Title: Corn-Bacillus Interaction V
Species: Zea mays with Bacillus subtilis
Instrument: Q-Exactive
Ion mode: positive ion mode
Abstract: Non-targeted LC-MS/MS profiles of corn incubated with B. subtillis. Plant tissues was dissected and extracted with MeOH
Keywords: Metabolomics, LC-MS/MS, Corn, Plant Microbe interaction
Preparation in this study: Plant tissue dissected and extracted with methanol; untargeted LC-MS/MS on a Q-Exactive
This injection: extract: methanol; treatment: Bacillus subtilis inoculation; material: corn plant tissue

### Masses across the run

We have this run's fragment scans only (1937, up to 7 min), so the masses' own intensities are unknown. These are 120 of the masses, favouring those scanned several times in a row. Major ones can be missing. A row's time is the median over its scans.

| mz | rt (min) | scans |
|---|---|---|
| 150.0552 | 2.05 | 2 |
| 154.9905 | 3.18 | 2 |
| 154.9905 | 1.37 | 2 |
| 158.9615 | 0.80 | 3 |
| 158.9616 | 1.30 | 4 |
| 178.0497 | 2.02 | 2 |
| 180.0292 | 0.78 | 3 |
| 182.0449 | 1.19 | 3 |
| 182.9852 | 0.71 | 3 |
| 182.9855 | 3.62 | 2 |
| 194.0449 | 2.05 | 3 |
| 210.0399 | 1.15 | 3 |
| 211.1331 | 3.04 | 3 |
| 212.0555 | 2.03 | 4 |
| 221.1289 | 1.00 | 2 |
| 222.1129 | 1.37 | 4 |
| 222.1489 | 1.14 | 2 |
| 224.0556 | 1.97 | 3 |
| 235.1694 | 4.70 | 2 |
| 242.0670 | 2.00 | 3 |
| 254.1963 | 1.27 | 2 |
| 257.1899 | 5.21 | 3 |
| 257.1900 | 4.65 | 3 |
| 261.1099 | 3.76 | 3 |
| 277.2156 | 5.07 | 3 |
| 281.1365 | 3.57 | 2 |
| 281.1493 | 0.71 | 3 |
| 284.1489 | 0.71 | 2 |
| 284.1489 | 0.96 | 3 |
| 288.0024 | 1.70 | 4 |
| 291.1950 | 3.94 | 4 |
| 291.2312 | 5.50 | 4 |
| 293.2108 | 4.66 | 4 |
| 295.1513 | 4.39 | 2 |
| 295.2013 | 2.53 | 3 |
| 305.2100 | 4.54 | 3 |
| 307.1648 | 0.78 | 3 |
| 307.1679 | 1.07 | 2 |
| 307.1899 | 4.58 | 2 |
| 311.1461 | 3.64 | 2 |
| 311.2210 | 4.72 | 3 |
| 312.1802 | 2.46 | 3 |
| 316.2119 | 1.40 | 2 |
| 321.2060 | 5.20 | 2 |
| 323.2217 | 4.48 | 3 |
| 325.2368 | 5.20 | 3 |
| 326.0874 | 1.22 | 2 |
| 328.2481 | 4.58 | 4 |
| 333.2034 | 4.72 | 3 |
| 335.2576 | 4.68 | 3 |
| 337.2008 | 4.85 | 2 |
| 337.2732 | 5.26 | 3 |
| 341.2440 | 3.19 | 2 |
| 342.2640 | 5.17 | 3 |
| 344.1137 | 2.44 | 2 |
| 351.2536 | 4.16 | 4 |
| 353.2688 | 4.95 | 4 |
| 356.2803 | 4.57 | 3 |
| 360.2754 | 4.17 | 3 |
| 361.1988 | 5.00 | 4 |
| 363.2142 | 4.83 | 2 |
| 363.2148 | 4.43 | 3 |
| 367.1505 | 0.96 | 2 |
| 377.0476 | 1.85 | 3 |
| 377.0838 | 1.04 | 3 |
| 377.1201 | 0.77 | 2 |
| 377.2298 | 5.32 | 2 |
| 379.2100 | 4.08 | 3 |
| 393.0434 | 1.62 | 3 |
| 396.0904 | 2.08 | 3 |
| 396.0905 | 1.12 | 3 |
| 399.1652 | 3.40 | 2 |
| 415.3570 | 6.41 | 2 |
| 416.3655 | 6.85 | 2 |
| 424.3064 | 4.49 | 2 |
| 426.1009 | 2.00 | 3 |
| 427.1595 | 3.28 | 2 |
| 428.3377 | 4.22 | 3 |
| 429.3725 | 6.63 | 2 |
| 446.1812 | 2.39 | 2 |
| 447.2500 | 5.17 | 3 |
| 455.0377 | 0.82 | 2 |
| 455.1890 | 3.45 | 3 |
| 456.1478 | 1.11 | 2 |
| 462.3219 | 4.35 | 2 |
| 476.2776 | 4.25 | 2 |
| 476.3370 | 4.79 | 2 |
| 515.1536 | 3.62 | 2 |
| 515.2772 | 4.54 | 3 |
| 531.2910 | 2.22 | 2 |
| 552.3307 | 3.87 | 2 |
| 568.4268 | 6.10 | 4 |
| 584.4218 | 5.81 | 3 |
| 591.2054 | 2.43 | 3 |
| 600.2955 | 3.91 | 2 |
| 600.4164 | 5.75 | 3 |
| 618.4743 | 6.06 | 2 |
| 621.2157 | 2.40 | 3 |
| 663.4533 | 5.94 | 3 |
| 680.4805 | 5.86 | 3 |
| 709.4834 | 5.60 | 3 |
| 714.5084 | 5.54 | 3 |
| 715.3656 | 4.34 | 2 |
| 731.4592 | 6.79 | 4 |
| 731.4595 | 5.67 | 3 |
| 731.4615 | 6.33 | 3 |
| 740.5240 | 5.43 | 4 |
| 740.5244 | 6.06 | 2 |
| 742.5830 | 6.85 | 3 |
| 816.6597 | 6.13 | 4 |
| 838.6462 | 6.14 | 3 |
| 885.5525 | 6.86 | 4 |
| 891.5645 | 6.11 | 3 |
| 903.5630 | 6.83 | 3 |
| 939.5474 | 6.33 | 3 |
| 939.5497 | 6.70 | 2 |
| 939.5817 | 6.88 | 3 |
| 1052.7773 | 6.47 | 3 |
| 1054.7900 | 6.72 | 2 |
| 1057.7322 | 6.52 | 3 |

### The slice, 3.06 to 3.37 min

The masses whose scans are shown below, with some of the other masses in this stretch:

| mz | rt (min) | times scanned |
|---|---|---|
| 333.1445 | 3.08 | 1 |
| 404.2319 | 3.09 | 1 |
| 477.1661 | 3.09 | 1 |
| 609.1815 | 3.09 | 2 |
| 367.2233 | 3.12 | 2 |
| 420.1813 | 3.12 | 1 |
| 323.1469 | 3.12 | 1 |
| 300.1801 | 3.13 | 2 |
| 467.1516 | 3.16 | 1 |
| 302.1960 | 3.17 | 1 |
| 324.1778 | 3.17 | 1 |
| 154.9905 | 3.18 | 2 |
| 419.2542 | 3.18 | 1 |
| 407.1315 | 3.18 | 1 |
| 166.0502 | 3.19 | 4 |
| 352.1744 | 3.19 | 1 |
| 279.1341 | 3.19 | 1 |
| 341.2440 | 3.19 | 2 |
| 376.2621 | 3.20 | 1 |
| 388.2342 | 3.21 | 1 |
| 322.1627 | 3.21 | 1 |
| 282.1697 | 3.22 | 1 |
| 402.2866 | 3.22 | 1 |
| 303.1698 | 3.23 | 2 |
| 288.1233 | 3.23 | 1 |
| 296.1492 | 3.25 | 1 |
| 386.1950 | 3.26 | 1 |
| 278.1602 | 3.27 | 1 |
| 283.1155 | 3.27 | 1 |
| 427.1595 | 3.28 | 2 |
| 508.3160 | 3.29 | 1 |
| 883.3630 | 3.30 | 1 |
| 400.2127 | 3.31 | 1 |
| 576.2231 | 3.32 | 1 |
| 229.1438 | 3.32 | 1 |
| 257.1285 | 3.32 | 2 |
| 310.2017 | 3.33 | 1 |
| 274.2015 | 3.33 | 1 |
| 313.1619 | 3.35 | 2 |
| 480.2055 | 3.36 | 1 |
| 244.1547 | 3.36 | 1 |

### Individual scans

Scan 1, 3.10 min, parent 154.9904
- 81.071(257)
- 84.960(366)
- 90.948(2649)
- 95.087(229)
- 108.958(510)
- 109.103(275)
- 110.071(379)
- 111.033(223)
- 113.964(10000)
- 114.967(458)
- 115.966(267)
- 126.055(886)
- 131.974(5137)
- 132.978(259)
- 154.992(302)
Likely inorganic or metal-containing ion.

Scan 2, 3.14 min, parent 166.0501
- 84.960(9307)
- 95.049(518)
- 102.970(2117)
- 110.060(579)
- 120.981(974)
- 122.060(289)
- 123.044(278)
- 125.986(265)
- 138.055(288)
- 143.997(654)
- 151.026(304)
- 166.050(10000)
Likely calcium adduct ion: CaC2H12N3O3+.

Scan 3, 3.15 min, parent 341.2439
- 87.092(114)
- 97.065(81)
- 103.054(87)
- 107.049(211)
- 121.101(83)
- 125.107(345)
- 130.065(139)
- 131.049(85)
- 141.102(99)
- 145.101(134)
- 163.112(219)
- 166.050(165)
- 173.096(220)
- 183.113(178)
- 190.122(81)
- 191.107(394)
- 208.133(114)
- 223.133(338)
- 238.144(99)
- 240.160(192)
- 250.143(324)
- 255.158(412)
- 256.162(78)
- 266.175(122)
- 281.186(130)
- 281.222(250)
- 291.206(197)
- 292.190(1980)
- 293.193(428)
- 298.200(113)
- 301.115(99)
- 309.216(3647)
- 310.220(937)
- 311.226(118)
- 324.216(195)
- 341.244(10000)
Precursor loses CH4O to 309.216. By mass alone: 125.107 C7H13N2+. Tentative formulas, best first: C18H33N2O4+, score 0.82. If right, neutral C18H32N2O4, [M+H]+. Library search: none.

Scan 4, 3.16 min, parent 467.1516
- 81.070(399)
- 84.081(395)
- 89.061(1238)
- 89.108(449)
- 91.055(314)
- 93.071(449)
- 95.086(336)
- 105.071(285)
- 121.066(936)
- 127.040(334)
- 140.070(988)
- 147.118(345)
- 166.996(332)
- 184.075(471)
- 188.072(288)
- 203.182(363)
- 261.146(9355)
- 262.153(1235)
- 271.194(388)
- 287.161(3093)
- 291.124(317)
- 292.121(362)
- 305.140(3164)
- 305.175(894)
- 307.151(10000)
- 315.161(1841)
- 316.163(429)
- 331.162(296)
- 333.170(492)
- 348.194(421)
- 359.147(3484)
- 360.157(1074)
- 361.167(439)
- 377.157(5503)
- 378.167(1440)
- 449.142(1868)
Precursor loses H2O to 449.142. By mass alone: 121.066 C8H9O+, 89.061 C4H9O2+. No formula scored well. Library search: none.

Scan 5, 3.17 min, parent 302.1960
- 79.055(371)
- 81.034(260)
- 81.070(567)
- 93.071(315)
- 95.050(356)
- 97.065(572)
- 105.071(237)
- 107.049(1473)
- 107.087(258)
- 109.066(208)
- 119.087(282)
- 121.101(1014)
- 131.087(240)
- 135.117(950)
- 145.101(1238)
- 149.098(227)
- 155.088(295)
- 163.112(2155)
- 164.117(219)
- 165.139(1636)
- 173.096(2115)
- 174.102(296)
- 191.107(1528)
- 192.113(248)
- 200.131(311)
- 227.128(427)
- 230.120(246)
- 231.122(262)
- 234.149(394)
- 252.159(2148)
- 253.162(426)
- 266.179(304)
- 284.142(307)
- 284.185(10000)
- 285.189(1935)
Peaks explained: 284.185 C15H26NO4+, 252.159 C14H22NO3+, 173.096 C12H13O+, 163.112 C11H15O+. C15H28NO5+; most likely C15H27NO5 as [M+H]+. No structure assigned.

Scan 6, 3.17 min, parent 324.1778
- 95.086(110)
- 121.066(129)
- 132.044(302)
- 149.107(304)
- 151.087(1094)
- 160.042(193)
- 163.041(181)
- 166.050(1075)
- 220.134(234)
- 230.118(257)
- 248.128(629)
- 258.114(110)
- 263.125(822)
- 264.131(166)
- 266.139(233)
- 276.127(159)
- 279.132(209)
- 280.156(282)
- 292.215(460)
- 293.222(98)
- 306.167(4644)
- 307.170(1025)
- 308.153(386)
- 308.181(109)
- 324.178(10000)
Elutes with scan 5, and together they fit one molecule, C15H27NO5, as [M+H]+ there and [M+Na]+ here. The ion is then C15H27NNaO5+.

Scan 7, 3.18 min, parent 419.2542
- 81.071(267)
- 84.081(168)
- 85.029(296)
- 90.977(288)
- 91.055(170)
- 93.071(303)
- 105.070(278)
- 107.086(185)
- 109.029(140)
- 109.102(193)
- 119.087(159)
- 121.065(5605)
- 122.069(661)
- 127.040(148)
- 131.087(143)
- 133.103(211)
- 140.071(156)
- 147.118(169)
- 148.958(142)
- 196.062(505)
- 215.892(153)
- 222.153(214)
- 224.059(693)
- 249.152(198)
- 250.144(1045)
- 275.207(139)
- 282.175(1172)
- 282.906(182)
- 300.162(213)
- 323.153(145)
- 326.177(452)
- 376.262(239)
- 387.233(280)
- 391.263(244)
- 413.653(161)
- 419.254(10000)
By mass alone: 93.071 C7H9+, 85.029 C4H5O2+. No formula scored well. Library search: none. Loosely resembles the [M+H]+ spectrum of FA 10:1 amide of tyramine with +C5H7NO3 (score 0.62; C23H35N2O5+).

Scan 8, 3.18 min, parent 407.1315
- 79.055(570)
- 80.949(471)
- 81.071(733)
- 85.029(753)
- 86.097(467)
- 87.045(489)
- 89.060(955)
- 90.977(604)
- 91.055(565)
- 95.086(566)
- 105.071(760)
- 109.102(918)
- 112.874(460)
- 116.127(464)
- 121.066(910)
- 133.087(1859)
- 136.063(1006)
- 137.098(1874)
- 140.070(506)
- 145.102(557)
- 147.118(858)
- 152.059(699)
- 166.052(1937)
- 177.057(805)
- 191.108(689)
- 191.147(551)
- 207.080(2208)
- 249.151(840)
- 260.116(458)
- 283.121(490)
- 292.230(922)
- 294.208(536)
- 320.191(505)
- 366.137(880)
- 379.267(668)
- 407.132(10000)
By mass alone: 147.118 C11H15+, 121.066 C8H9O+, 109.102 C8H13+, 105.071 C8H9+, 89.060 C4H9O2+. Often a marker: 89.060 (polyethylene glycol unit); isomers are possible. No formula scored well. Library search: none.

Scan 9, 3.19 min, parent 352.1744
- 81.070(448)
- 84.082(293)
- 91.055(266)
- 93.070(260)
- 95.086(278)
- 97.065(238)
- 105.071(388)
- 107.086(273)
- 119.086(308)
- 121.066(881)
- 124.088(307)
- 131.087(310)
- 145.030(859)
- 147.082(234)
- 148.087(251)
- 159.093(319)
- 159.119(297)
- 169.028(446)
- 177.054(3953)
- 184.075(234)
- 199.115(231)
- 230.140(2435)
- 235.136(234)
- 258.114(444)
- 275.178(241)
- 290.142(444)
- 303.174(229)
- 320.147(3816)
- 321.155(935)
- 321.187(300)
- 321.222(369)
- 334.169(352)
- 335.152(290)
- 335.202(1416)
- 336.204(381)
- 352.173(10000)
Precursor loses CH4O to 320.147. Best ion formula, uncertain: C18H26NO6+.

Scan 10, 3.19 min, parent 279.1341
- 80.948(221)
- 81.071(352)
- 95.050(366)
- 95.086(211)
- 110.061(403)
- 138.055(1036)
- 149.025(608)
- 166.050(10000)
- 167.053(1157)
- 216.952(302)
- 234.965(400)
Best ion formula, uncertain: C14H19N2O4+. This spectrum alone may not be enough to confirm it.
Chance of each structure for C14H18N2O4 [M+H]+:
  0.27 prolyltyrosine, O=C(O)C(Cc1ccc(O)cc1)NC(=O)C1CCCN1
  0.73 other

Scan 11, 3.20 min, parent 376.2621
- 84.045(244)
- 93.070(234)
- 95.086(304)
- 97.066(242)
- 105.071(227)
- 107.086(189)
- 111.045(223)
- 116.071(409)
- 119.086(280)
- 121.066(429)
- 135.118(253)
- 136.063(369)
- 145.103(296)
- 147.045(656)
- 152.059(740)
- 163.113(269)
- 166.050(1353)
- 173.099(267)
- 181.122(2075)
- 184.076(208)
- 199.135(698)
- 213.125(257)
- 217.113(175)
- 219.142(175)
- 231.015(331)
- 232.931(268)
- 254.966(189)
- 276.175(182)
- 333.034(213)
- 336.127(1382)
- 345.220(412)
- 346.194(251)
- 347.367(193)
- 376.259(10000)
Precursor loses CH5N to 345.220. By mass alone: 163.113 C11H15O+, 121.066 C8H9O+, 119.086 C9H11+, 116.071 C5H10NO2+, 95.086 C7H11+. No formula scored well. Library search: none.

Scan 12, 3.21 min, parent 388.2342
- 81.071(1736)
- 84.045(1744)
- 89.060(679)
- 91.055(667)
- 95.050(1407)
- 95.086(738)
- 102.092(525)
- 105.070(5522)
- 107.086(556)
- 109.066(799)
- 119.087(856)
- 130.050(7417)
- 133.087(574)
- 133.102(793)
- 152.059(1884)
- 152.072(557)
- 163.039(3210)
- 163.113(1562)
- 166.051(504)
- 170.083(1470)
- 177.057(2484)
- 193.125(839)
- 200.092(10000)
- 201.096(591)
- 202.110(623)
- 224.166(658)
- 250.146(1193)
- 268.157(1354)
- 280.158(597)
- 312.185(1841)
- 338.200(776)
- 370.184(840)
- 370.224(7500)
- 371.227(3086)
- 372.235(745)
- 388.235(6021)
Precursor loses H2O to 370.224. By mass alone: 130.050 C5H8NO3+, 105.070 C8H9+, 95.050 C6H7O+, 84.045 C4H6NO+, 81.071 C6H9+. Often a marker: 84.045 (glutamate or glutamine fragment); isomers are possible. No formula scored well. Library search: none.

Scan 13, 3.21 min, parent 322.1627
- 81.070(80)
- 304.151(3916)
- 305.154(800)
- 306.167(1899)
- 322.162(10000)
Precursor loses H2O to 304.151. Best ion formula, uncertain: C15H25NNaO5+.

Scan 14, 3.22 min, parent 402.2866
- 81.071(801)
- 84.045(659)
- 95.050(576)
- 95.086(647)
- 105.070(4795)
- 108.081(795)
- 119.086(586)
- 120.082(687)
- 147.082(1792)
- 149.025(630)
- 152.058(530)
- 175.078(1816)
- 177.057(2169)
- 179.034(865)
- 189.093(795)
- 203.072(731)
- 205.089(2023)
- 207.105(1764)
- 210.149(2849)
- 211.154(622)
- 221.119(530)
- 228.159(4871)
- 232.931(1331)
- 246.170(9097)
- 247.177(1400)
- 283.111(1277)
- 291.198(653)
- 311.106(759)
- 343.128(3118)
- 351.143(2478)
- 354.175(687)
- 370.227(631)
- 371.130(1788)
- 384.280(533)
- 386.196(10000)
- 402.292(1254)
By mass alone: 120.082 C8H10N+, 108.081 C7H10N+, 105.070 C8H9+, 84.045 C4H6NO+, 81.071 C6H9+. No formula scored well. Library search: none.

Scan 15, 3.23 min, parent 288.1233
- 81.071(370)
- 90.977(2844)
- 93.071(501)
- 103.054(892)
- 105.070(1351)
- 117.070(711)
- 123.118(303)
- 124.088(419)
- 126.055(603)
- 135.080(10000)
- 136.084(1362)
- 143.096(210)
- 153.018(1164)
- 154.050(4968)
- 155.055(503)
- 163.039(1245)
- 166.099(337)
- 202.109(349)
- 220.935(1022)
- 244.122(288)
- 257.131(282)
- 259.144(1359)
C16H18NO4+; most likely C16H17NO4 as [M+H]+. No structure assigned.

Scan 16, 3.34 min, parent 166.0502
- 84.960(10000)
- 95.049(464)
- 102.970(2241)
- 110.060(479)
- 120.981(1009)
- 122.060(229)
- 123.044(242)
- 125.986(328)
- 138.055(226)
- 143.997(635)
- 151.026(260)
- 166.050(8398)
Likely calcium adduct ion: CaC2H12N3O3+.

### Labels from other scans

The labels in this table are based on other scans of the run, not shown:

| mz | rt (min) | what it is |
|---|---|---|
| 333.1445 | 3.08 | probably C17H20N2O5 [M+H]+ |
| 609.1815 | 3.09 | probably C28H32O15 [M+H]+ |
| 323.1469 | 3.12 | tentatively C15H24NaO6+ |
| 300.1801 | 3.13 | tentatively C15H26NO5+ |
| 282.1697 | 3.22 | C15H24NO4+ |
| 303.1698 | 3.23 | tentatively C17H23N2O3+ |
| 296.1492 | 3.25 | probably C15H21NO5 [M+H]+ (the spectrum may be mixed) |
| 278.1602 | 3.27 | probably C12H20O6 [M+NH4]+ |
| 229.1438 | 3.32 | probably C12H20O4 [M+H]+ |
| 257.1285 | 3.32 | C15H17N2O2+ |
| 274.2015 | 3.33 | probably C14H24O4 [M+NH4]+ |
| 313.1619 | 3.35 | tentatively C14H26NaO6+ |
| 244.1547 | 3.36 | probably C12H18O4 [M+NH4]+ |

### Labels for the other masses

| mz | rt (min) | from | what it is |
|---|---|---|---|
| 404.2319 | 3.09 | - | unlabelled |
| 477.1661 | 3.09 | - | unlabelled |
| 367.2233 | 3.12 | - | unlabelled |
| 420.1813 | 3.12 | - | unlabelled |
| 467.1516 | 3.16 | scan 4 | unlabelled |
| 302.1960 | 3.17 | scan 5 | probably C15H27NO5 [M+H]+ |
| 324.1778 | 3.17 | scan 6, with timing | probably [M+Na]+ of the molecule that gives 302.1960 (C15H27NO5) |
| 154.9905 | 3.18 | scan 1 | probably an inorganic or metal-containing ion |
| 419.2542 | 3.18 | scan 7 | unlabelled |
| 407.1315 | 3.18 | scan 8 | unlabelled |
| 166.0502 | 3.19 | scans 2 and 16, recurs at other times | probably a calcium adduct ion (perhaps background, or a peak's tail) |
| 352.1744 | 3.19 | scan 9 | tentatively C18H26NO6+ |
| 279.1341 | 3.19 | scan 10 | tentatively C14H19N2O4+ |
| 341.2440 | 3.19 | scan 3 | unlabelled |
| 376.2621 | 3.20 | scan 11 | unlabelled |
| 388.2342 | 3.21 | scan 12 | unlabelled |
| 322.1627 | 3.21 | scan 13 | tentatively C15H25NNaO5+ |
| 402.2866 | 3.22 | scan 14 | unlabelled |
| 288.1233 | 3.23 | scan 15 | probably C16H17NO4 [M+H]+ |
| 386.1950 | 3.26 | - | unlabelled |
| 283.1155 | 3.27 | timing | probably [M+Na]+ of the molecule that gives 278.1602 (C12H20O6) |
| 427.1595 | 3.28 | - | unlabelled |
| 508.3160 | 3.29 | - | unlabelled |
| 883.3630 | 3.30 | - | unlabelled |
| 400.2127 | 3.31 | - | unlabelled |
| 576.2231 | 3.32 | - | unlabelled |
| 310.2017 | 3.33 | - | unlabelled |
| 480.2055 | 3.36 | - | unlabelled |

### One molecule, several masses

- At 3.17 min, 2 masses probably come from one molecule, C15H27NO5: 302.1960 [M+H]+ and 324.1778 [M+Na]+.
- At 3.27 min, 2 masses probably come from one molecule, C12H20O6: 278.1602 [M+NH4]+ and 283.1155 [M+Na]+.